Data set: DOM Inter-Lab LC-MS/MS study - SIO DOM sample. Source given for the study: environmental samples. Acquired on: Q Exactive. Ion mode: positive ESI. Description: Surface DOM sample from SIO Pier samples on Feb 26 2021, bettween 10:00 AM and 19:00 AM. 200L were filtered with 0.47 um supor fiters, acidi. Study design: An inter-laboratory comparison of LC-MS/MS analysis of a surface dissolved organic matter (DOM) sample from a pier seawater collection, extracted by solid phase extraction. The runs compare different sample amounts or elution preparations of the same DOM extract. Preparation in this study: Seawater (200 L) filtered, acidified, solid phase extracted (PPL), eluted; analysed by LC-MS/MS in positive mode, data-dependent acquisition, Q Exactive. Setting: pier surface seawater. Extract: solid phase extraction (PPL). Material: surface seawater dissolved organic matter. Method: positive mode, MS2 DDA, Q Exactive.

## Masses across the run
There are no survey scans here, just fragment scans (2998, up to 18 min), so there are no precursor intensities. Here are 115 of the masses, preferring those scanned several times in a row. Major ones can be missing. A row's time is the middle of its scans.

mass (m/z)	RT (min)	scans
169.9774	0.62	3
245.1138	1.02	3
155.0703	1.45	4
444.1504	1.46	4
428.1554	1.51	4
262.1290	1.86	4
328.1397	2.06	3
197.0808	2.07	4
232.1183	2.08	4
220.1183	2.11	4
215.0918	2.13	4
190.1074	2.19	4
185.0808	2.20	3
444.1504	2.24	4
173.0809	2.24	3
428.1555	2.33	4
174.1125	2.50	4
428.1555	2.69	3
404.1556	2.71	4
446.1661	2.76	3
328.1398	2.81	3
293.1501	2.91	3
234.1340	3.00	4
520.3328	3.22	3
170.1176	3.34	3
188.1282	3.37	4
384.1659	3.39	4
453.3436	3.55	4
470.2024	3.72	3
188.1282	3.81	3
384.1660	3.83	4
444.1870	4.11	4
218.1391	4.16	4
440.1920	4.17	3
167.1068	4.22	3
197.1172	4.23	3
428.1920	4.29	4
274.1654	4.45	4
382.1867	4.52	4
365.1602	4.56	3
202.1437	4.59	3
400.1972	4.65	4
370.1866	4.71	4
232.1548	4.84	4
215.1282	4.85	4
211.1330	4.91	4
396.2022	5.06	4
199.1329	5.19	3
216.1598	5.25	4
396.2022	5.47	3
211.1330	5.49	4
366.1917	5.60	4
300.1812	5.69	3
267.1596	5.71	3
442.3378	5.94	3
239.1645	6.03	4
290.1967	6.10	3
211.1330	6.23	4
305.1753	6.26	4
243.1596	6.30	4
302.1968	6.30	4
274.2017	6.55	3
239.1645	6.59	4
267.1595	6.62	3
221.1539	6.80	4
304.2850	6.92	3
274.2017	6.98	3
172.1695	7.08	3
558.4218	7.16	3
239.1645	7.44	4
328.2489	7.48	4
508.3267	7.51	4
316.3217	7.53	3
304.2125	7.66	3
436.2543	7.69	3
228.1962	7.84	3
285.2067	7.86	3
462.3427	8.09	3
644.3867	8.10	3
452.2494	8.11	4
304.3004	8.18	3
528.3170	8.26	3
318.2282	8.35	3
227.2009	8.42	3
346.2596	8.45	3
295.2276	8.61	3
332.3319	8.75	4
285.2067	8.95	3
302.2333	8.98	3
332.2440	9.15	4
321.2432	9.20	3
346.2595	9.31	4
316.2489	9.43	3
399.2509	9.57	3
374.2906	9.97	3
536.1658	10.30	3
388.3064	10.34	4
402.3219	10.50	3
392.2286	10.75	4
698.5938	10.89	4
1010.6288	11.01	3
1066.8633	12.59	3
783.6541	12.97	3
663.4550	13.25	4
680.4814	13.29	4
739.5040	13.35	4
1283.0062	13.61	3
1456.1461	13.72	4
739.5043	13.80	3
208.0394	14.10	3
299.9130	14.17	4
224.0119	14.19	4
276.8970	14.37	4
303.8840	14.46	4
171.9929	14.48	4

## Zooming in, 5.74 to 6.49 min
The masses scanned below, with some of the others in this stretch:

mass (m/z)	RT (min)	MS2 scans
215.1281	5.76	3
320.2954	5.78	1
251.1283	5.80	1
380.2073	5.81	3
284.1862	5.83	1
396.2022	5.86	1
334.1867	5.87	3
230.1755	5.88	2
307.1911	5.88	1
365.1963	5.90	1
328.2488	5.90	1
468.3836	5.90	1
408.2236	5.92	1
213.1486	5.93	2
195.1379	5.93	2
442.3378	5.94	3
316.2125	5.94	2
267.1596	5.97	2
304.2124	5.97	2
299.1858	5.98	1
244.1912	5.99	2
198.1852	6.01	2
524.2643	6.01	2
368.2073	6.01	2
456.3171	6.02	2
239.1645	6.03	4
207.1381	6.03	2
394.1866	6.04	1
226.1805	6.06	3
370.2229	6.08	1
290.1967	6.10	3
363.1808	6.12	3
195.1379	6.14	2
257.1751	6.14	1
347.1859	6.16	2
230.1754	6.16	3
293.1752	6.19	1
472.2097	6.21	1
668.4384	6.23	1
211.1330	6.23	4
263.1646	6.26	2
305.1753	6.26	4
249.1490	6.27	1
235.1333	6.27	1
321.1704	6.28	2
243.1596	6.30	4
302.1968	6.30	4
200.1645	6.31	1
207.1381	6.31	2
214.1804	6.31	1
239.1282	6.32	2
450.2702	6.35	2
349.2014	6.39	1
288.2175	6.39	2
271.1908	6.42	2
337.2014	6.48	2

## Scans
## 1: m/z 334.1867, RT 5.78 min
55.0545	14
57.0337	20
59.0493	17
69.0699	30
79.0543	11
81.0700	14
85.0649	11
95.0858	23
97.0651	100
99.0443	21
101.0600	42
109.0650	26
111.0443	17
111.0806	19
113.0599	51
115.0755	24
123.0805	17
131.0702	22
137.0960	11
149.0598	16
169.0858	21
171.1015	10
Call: C15H28NO7+; most likely C15H24O7 as [M+NH4]+. No structure assigned. Estimated probability 0.91.
Peak formulas, by exact mass: 55.0545: C4H7+ | 57.0337: C3H5O+ | 59.0493: C3H7O+ | 69.0699: C5H9+ | 79.0543: C6H7+ | 81.0700: C6H9+ | 85.0649: C5H9O+ | 95.0858: C7H11+ | 97.0651: C6H9O+ | 99.0443: C5H7O2+ | 101.0600: C5H9O2+ | 109.0650: C7H9O+ | 111.0443: C6H7O2+ | 111.0806: C7H11O+ | 113.0599: C6H9O2+ | 115.0755: C6H11O2+ | 131.0702: C6H11O3+ | 137.0960: C9H13O+ | 149.0598: C9H9O2+ | 169.0858: C9H13O3+ | 171.1015: C9H15O3+

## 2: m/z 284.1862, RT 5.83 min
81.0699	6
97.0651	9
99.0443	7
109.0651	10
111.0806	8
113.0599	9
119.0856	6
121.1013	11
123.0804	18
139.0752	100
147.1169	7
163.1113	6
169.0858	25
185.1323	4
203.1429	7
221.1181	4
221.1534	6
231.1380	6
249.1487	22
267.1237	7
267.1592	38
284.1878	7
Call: C15H26NO4+; most likely C15H22O4 as [M+NH4]+. No structure assigned. Estimated probability 0.99.
Peak formulas, by exact mass: 81.0699: C6H9+ | 97.0651: C6H9O+ | 99.0443: C5H7O2+ | 109.0651: C7H9O+ | 111.0806: C7H11O+ | 113.0599: C6H9O2+ | 119.0856: C9H11+ | 139.0752: C8H11O2+ | 147.1169: C11H15+ | 163.1113: C11H15O+ | 169.0858: C9H13O3+ | 185.1323: C14H17+ | 203.1429: C14H19O+ | 221.1181: C13H17O3+ | 221.1534: C14H21O2+ | 231.1380: C15H19O2+ | 249.1487: C15H21O3+ | 267.1592: C15H23O4+ | 284.1878: C15H26NO4+ (precursor)

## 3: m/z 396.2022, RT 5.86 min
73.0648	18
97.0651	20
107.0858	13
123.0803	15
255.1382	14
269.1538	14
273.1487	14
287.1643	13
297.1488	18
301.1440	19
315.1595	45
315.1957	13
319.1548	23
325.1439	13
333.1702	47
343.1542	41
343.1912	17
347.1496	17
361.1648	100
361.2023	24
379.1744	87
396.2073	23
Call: C20H30NO7+; most likely C20H26O7 as [M+NH4]+. No structure assigned. Estimated probability 0.94.
Peak formulas, by exact mass: 73.0648: C4H9O+ | 97.0651: C6H9O+ | 107.0858: C8H11+ | 255.1382: C17H19O2+ | 269.1538: C18H21O2+ | 273.1487: C17H21O3+ | 287.1643: C18H23O3+ | 297.1488: C19H21O3+ | 301.1440: C18H21O4+ | 315.1595: C19H23O4+ | 319.1548: C18H23O5+ | 325.1439: C20H21O4+ | 333.1702: C19H25O5+ | 343.1542: C20H23O5+ | 347.1496: C19H23O6+ | 361.1648: C20H25O6+ | 379.1744: C20H27O7+

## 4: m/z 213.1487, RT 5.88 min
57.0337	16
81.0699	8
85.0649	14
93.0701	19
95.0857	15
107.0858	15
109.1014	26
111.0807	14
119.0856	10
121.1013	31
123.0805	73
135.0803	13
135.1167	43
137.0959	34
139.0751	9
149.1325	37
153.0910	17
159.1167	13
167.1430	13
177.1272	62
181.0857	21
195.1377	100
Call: Composition C12H21O3+; not identified further. Estimated probability 1.00.
Peak formulas, by exact mass: 57.0337: C3H5O+ | 81.0699: C6H9+ | 85.0649: C5H9O+ | 93.0701: C7H9+ | 95.0857: C7H11+ | 107.0858: C8H11+ | 109.1014: C8H13+ | 111.0807: C7H11O+ | 119.0856: C9H11+ | 135.0803: C9H11O+ | 135.1167: C10H15+ | 137.0959: C9H13O+ | 139.0751: C8H11O2+ | 149.1325: C11H17+ | 153.0910: C9H13O2+ | 159.1167: C12H15+ | 167.1430: C11H19O+ | 177.1272: C12H17O+ | 195.1377: C12H19O2+

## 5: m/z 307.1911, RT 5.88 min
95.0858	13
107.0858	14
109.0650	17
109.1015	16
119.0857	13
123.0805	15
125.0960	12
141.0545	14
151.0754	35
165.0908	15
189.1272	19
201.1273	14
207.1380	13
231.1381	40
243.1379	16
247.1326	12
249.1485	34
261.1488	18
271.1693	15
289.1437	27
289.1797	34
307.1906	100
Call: Composition C18H27O4+; not identified further. Estimated probability 1.00.
Peak formulas, by exact mass: 95.0858: C7H11+ | 107.0858: C8H11+ | 109.0650: C7H9O+ | 109.1015: C8H13+ | 119.0857: C9H11+ | 125.0960: C8H13O+ | 141.0545: C7H9O3+ | 151.0754: C9H11O2+ | 165.0908: C10H13O2+ | 189.1272: C13H17O+ | 201.1273: C14H17O+ | 207.1380: C13H19O2+ | 231.1381: C15H19O2+ | 243.1379: C16H19O2+ | 247.1326: C15H19O3+ | 249.1485: C15H21O3+ | 261.1488: C16H21O3+ | 271.1693: C18H23O2+ | 289.1797: C18H25O3+ | 307.1906: C18H27O4+ (precursor)

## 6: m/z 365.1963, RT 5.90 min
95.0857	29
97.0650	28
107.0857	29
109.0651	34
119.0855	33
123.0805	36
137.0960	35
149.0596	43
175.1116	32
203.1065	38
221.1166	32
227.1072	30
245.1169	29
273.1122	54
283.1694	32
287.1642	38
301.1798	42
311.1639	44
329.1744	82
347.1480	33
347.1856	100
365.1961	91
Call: C20H29O6+; most likely C20H28O6 as [M+H]+. No structure assigned. Estimated probability 0.72.
Peak formulas, by exact mass: 95.0857: C7H11+ | 97.0650: C6H9O+ | 107.0857: C8H11+ | 109.0651: C7H9O+ | 119.0855: C9H11+ | 137.0960: C9H13O+ | 149.0596: C9H9O2+ | 175.1116: C12H15O+ | 203.1065: C13H15O2+ | 221.1166: C13H17O3+ | 245.1169: C15H17O3+ | 283.1694: C19H23O2+ | 287.1642: C18H23O3+ | 301.1798: C19H25O3+ | 311.1639: C20H23O3+ | 329.1744: C20H25O4+ | 347.1856: C20H27O5+ | 365.1961: C20H29O6+ (precursor)

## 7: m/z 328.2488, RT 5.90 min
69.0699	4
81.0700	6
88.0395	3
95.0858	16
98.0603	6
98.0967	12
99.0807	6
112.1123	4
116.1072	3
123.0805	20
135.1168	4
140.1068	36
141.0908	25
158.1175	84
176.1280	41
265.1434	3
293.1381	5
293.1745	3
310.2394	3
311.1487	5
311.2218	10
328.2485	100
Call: [M+H]+ of C18H33NO4; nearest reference CC(C)CC1NC(=O)CCCCCCCC(C)OC(=O)CC1O, or a close isomer.
Peak formulas, by exact mass: 112.1123: C7H14N+ | 116.1072: C6H14NO+ | 135.1168: C10H15+ | 140.1068: C8H14NO+ | 158.1175: C8H16NO2+ | 176.1280: C8H18NO3+ | 310.2394: C18H32NO3+ | 328.2485: C18H34NO4+ (precursor)

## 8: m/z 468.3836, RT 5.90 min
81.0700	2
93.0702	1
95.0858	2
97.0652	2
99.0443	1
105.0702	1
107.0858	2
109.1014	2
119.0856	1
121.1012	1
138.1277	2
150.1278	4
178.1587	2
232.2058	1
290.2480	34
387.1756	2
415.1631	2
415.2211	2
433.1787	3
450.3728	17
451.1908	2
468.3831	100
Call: Composition C31H50NO2+; not identified further. Estimated probability 0.99.
Peak formulas, by exact mass: 81.0700: C6H9+ | 93.0702: C7H9+ | 95.0858: C7H11+ | 97.0652: C6H9O+ | 105.0702: C8H9+ | 107.0858: C8H11+ | 109.1014: C8H13+ | 138.1277: C9H16N+ | 150.1278: C10H16N+ | 178.1587: C12H20N+ | 290.2480: C19H32NO+ | 450.3728: C31H48NO+ | 468.3831: C31H50NO2+ (precursor)

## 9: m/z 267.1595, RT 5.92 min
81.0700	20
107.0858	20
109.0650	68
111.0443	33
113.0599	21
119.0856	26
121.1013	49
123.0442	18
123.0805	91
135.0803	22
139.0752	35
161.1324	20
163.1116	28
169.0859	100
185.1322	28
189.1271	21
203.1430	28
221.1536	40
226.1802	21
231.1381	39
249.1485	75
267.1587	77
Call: Composition C15H23O4+; not identified further. Estimated probability 1.00.
Peak formulas, by exact mass: 81.0700: C6H9+ | 107.0858: C8H11+ | 109.0650: C7H9O+ | 111.0443: C6H7O2+ | 113.0599: C6H9O2+ | 119.0856: C9H11+ | 123.0442: C7H7O2+ | 135.0803: C9H11O+ | 139.0752: C8H11O2+ | 161.1324: C12H17+ | 163.1116: C11H15O+ | 169.0859: C9H13O3+ | 185.1322: C14H17+ | 189.1271: C13H17O+ | 203.1430: C14H19O+ | 221.1536: C14H21O2+ | 231.1381: C15H19O2+ | 249.1485: C15H21O3+ | 267.1587: C15H23O4+ (precursor)

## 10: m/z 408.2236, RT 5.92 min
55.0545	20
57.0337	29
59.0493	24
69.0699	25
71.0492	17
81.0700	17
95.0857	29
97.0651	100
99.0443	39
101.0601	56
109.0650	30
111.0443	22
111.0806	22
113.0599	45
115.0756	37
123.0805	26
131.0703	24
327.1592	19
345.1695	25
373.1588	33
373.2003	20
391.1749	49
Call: Best ion formula, uncertain: C18H34NO9+. Estimated probability 0.75.
Peak formulas, by exact mass: 55.0545: C4H7+ | 57.0337: C3H5O+ | 59.0493: C3H7O+ | 69.0699: C5H9+ | 71.0492: C4H7O+ | 81.0700: C6H9+ | 95.0857: C7H11+ | 97.0651: C6H9O+ | 99.0443: C5H7O2+ | 101.0601: C5H9O2+ | 109.0650: C7H9O+ | 111.0443: C6H7O2+ | 111.0806: C7H11O+ | 113.0599: C6H9O2+ | 115.0756: C6H11O2+ | 131.0703: C6H11O3+

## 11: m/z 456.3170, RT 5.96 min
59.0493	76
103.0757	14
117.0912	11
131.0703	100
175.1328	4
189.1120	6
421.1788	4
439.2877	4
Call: C21H46NO9+; most likely C21H42O9 as [M+NH4]+. No structure assigned. Estimated probability 0.97.
Possible structures for C21H42O9 [M+NH4]+ (probability): CC(O)COC(C)COC(C)COC(C)COC(C)COC(C)COC(C)C(=O)O (in silico) 0.15 | CC(O)COC(C)COC(C)COC(C)COC(C)COC(C)COCCC(=O)O 0.05 | not listed 0.80
Peak formulas, by exact mass: 59.0493: C3H7O+ | 103.0757: C5H11O2+ | 117.0912: C6H13O2+ | 131.0703: C6H11O3+ | 189.1120: C9H17O4+

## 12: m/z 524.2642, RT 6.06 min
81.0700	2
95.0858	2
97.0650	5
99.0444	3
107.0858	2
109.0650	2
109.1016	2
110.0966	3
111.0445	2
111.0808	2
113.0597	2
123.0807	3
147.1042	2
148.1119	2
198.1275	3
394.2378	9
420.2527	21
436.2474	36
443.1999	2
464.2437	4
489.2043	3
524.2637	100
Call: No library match. Ranked ion formulas (unconfirmed): C30H38NO7+, score 0.68. If C30H38NO7+: assigned product ions: 464.2437 C28H34NO5+, 436.2474 C27H34NO4+, 420.2527 C27H34NO3+, 394.2378 C25H32NO3+, 198.1275 C14H16N+, 148.1119 C10H14N+, 113.0597 C6H9O2+, 111.0808 C7H11O+, 111.0445 C6H7O2+, 110.0966 C7H12N+, 109.1016 C8H13+, 109.0650 C7H9O+, 107.0858 C8H11+, 99.0444 C5H7O2+, 97.0650 C6H9O+, 95.0858 C7H11+, 81.0700 C6H9+.

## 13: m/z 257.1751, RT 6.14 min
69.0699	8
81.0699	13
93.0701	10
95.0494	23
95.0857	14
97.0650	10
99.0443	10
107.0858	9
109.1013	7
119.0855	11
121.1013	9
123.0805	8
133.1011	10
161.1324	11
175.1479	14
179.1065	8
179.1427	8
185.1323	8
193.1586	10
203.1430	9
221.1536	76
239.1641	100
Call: A weak lead: FA 14:2;O2, C14H24O4, [M+H]+. Estimated probability 0.62.
Peak formulas, by exact mass: 69.0699: C5H9+ | 81.0699: C6H9+ | 93.0701: C7H9+ | 95.0494: C6H7O+ | 95.0857: C7H11+ | 97.0650: C6H9O+ | 99.0443: C5H7O2+ | 107.0858: C8H11+ | 109.1013: C8H13+ | 119.0855: C9H11+ | 133.1011: C10H13+ | 161.1324: C12H17+ | 175.1479: C13H19+ | 179.1065: C11H15O2+ | 179.1427: C12H19O+ | 185.1323: C14H17+ | 193.1586: C13H21O+ | 203.1430: C14H19O+ | 221.1536: C14H21O2+ | 239.1641: C14H23O3+

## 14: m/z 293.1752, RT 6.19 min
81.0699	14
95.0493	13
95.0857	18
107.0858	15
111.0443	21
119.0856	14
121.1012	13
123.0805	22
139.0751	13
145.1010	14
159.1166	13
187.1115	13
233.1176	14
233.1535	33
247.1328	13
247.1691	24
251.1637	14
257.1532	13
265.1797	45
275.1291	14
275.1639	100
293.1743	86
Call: Composition C17H25O4+; not identified further. Estimated probability 1.00.
Peak formulas, by exact mass: 81.0699: C6H9+ | 95.0493: C6H7O+ | 95.0857: C7H11+ | 107.0858: C8H11+ | 111.0443: C6H7O2+ | 119.0856: C9H11+ | 139.0751: C8H11O2+ | 145.1010: C11H13+ | 159.1166: C12H15+ | 187.1115: C13H15O+ | 233.1176: C14H17O3+ | 233.1535: C15H21O2+ | 247.1328: C15H19O3+ | 247.1691: C16H23O2+ | 251.1637: C15H23O3+ | 257.1532: C17H21O2+ | 265.1797: C16H25O3+ | 275.1639: C17H23O3+ | 293.1743: C17H25O4+ (precursor)

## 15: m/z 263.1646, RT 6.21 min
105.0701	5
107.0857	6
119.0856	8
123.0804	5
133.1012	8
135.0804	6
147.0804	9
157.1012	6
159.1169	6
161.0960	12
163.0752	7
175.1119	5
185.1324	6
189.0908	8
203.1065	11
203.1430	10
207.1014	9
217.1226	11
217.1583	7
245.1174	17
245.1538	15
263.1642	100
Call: Composition C16H23O3+; not identified further. Estimated probability 1.00.
Peak formulas, by exact mass: 105.0701: C8H9+ | 107.0857: C8H11+ | 119.0856: C9H11+ | 133.1012: C10H13+ | 135.0804: C9H11O+ | 147.0804: C10H11O+ | 157.1012: C12H13+ | 159.1169: C12H15+ | 161.0960: C11H13O+ | 163.0752: C10H11O2+ | 175.1119: C12H15O+ | 185.1324: C14H17+ | 189.0908: C12H13O2+ | 203.1065: C13H15O2+ | 203.1430: C14H19O+ | 207.1014: C12H15O3+ | 217.1226: C14H17O2+ | 217.1583: C15H21O+ | 245.1538: C16H21O2+ | 263.1642: C16H23O3+ (precursor)

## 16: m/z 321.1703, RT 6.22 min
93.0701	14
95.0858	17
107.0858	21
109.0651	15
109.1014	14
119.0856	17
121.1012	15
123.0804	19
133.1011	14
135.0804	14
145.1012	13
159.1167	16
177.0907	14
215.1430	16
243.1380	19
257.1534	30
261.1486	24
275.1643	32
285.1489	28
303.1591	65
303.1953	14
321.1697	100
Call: C18H25O5+; most likely C18H24O5 as [M+H]+. No structure assigned. Estimated probability 0.88.
Peak formulas, by exact mass: 93.0701: C7H9+ | 95.0858: C7H11+ | 107.0858: C8H11+ | 109.0651: C7H9O+ | 109.1014: C8H13+ | 119.0856: C9H11+ | 133.1011: C10H13+ | 135.0804: C9H11O+ | 145.1012: C11H13+ | 159.1167: C12H15+ | 177.0907: C11H13O2+ | 215.1430: C15H19O+ | 243.1380: C16H19O2+ | 257.1534: C17H21O2+ | 261.1486: C16H21O3+ | 275.1643: C17H23O3+ | 285.1489: C18H21O3+ | 303.1591: C18H23O4+ | 321.1697: C18H25O5+ (precursor)

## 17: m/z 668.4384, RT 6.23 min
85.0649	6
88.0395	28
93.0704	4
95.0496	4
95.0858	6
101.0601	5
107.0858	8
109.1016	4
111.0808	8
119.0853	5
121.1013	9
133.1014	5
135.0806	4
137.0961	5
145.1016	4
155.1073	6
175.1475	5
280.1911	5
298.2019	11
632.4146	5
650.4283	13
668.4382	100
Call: Composition C36H62NO10+; not identified further. Estimated probability 0.99.
Peak formulas, by exact mass: 85.0649: C5H9O+ | 88.0395: C3H6NO2+ | 93.0704: C7H9+ | 95.0496: C6H7O+ | 95.0858: C7H11+ | 101.0601: C5H9O2+ | 107.0858: C8H11+ | 109.1016: C8H13+ | 111.0808: C7H11O+ | 119.0853: C9H11+ | 133.1014: C10H13+ | 135.0806: C9H11O+ | 137.0961: C9H13O+ | 145.1016: C11H13+ | 155.1073: C9H15O2+ | 175.1475: C13H19+ | 280.1911: C16H26NO3+ | 298.2019: C16H28NO4+ | 632.4146: C36H58NO8+ | 650.4283: C36H60NO9+ | 668.4382: C36H62NO10+ (precursor)

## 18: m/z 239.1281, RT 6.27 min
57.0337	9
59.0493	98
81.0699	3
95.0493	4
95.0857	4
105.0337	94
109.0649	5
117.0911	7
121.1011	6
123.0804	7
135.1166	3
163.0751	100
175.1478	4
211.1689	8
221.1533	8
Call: C13H19O4+; most likely C13H18O4 as [M+H]+. No structure assigned. Estimated probability 0.97. Likely class: Benzene and substituted derivatives.
Possible structures for C13H18O4 [M+H]+ (probability): 1-(2-hydroxypropoxy)propan-2-yl benzoate, CC(O)COCC(C)OC(=O)c1ccccc1 0.10 | not listed 0.90
Peak formulas, by exact mass: 57.0337: C3H5O+ | 59.0493: C3H7O+ | 105.0337: C7H5O+ | 109.0649: C7H9O+ | 117.0911: C6H13O2+ | 163.0751: C10H11O2+

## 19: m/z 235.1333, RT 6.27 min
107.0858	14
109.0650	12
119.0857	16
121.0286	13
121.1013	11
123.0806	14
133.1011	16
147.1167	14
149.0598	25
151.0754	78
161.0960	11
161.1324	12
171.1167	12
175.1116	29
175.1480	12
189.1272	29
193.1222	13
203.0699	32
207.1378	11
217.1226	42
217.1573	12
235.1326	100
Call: Composition C14H19O3+; not identified further. Estimated probability 1.00.
Peak formulas, by exact mass: 107.0858: C8H11+ | 109.0650: C7H9O+ | 119.0857: C9H11+ | 121.0286: C7H5O2+ | 133.1011: C10H13+ | 147.1167: C11H15+ | 149.0598: C9H9O2+ | 151.0754: C9H11O2+ | 161.0960: C11H13O+ | 161.1324: C12H17+ | 171.1167: C13H15+ | 175.1116: C12H15O+ | 189.1272: C13H17O+ | 193.1222: C12H17O2+ | 207.1378: C13H19O2+ | 217.1226: C14H17O2+ | 235.1326: C14H19O3+ (precursor)

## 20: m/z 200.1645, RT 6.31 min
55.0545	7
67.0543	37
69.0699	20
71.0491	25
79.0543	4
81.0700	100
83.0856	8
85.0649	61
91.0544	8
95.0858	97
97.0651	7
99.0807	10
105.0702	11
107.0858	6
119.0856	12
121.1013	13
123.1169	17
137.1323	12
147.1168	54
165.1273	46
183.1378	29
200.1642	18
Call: Composition C11H22NO2+; not identified further. Estimated probability 0.96.
Peak formulas, by exact mass: 55.0545: C4H7+ | 67.0543: C5H7+ | 69.0699: C5H9+ | 71.0491: C4H7O+ | 79.0543: C6H7+ | 81.0700: C6H9+ | 83.0856: C6H11+ | 85.0649: C5H9O+ | 91.0544: C7H7+ | 95.0858: C7H11+ | 97.0651: C6H9O+ | 99.0807: C6H11O+ | 105.0702: C8H9+ | 107.0858: C8H11+ | 119.0856: C9H11+ | 123.1169: C9H15+ | 137.1323: C10H17+ | 147.1168: C11H15+ | 165.1273: C11H17O+ | 183.1378: C11H19O2+ | 200.1642: C11H22NO2+ (precursor)

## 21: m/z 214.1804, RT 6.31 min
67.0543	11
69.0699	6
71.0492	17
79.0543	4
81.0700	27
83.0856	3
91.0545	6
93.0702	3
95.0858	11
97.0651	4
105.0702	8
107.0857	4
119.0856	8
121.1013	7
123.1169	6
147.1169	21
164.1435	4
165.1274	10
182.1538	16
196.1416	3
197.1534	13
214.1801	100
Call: Composition C12H24NO2+; not identified further. Estimated probability 1.00.
Peak formulas, by exact mass: 67.0543: C5H7+ | 69.0699: C5H9+ | 71.0492: C4H7O+ | 79.0543: C6H7+ | 81.0700: C6H9+ | 83.0856: C6H11+ | 91.0545: C7H7+ | 93.0702: C7H9+ | 95.0858: C7H11+ | 97.0651: C6H9O+ | 105.0702: C8H9+ | 107.0857: C8H11+ | 119.0856: C9H11+ | 123.1169: C9H15+ | 147.1169: C11H15+ | 164.1435: C11H18N+ | 165.1274: C11H17O+ | 182.1538: C11H20NO+ | 197.1534: C12H21O2+ | 214.1801: C12H24NO2+ (precursor)

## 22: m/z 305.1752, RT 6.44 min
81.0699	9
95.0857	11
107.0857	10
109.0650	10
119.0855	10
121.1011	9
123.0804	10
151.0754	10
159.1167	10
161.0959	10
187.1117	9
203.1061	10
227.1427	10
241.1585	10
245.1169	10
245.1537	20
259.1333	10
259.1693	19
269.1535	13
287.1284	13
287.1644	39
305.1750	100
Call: Composition C18H25O4+; not identified further. Estimated probability 1.00.
Peak formulas, by exact mass: 81.0699: C6H9+ | 95.0857: C7H11+ | 107.0857: C8H11+ | 109.0650: C7H9O+ | 119.0855: C9H11+ | 151.0754: C9H11O2+ | 159.1167: C12H15+ | 161.0959: C11H13O+ | 187.1117: C13H15O+ | 203.1061: C13H15O2+ | 227.1427: C16H19O+ | 241.1585: C17H21O+ | 245.1169: C15H17O3+ | 245.1537: C16H21O2+ | 259.1333: C16H19O3+ | 259.1693: C17H23O2+ | 269.1535: C18H21O2+ | 287.1644: C18H23O3+ | 305.1750: C18H25O4+ (precursor)

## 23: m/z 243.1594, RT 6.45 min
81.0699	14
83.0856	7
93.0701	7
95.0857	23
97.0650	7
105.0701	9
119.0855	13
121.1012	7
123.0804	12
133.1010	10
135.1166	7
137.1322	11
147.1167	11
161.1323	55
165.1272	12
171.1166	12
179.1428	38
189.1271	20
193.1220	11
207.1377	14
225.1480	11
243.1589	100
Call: Composition C13H23O4+; not identified further. Estimated probability 1.00. Likely class: Fatty Acyls.
Peak formulas, by exact mass: 81.0699: C6H9+ | 83.0856: C6H11+ | 93.0701: C7H9+ | 95.0857: C7H11+ | 97.0650: C6H9O+ | 105.0701: C8H9+ | 119.0855: C9H11+ | 133.1010: C10H13+ | 135.1166: C10H15+ | 137.1322: C10H17+ | 147.1167: C11H15+ | 161.1323: C12H17+ | 165.1272: C11H17O+ | 171.1166: C13H15+ | 179.1428: C12H19O+ | 189.1271: C13H17O+ | 193.1220: C12H17O2+ | 207.1377: C13H19O2+ | 225.1480: C13H21O3+ | 243.1589: C13H23O4+ (precursor)

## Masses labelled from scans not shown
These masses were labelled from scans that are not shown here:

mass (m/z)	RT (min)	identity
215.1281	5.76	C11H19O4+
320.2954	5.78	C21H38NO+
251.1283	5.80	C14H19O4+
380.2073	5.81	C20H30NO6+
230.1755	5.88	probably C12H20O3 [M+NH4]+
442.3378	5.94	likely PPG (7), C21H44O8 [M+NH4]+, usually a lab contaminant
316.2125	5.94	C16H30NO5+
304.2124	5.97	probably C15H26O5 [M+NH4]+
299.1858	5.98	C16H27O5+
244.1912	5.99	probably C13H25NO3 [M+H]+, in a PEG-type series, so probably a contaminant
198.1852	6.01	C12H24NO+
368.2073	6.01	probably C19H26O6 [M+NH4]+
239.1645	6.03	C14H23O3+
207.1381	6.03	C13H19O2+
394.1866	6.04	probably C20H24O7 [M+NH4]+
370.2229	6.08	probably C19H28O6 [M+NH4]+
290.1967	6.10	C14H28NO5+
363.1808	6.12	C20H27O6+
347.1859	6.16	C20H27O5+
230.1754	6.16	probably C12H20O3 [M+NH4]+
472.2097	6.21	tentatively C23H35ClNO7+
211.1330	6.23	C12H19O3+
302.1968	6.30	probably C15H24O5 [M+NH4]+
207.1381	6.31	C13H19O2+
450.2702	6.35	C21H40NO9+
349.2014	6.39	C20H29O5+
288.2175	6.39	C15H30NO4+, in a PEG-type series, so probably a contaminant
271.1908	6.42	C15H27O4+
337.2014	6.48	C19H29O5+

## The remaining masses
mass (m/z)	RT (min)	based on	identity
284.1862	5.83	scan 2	probably C15H22O4 [M+NH4]+
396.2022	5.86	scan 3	probably C20H26O7 [M+NH4]+
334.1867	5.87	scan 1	probably C15H24O7 [M+NH4]+
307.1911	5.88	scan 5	C18H27O4+
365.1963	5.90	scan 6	probably C20H28O6 [M+H]+
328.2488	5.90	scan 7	tentatively CC(C)CC1NC(=O)CCCCCCCC(C)OC(=O)CC1O or an isomer, C18H33NO4 [M+H]+
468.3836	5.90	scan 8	C31H50NO2+
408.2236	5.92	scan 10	tentatively C18H34NO9+
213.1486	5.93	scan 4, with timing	probably [M+H]+ of the molecule that gives 230.1755 (C12H20O3)
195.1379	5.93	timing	probably [M+H-H2O]+ of the molecule that gives 230.1755 (C12H20O3)
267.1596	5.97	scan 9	C15H23O4+
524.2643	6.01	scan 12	unlabelled
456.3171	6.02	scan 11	probably C21H42O9 [M+NH4]+
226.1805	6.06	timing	probably [M+H-H2O]+ of the molecule that gives 244.1912 (C13H25NO3), in a PEG-type series, so probably a contaminant
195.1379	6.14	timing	probably [M+H-H2O]+ of the molecule that gives 230.1754 (C12H20O3)
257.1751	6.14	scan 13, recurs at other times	tentatively FA 14:2;O2, C14H24O4 [M+H]+ (perhaps background, or a peak's tail)
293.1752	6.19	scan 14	C17H25O4+
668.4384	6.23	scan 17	C36H62NO10+
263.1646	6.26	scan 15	C16H23O3+
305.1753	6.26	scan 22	C18H25O4+
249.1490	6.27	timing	probably [M+H-2H2O]+ of the molecule that gives 302.1968 (C15H24O5)
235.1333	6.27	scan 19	C14H19O3+
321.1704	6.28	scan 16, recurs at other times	probably C18H24O5 [M+H]+ (perhaps background, or a peak's tail)
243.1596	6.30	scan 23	C13H23O4+
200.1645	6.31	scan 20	C11H22NO2+, in a PEG-type series, so probably a contaminant
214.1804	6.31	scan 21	C12H24NO2+
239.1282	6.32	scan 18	probably C13H18O4 [M+H]+

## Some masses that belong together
- At 5.88 min, 3 masses probably come from one molecule, C12H20O3: 230.1755 [M+NH4]+, 213.1486 [M+H]+ and 195.1379 [M+H-H2O]+.
- At 5.99 min, 2 masses probably come from one molecule, C13H25NO3, in a PEG-type series, so probably a contaminant: 244.1912 [M+H]+ and 226.1805 [M+H-H2O]+.
- At 6.16 min, 2 masses probably come from one molecule, C12H20O3: 230.1754 [M+NH4]+ and 195.1379 [M+H-H2O]+.
- At 6.30 min, 2 masses probably come from one molecule, C15H24O5: 302.1968 [M+NH4]+ and 249.1490 [M+H-2H2O]+.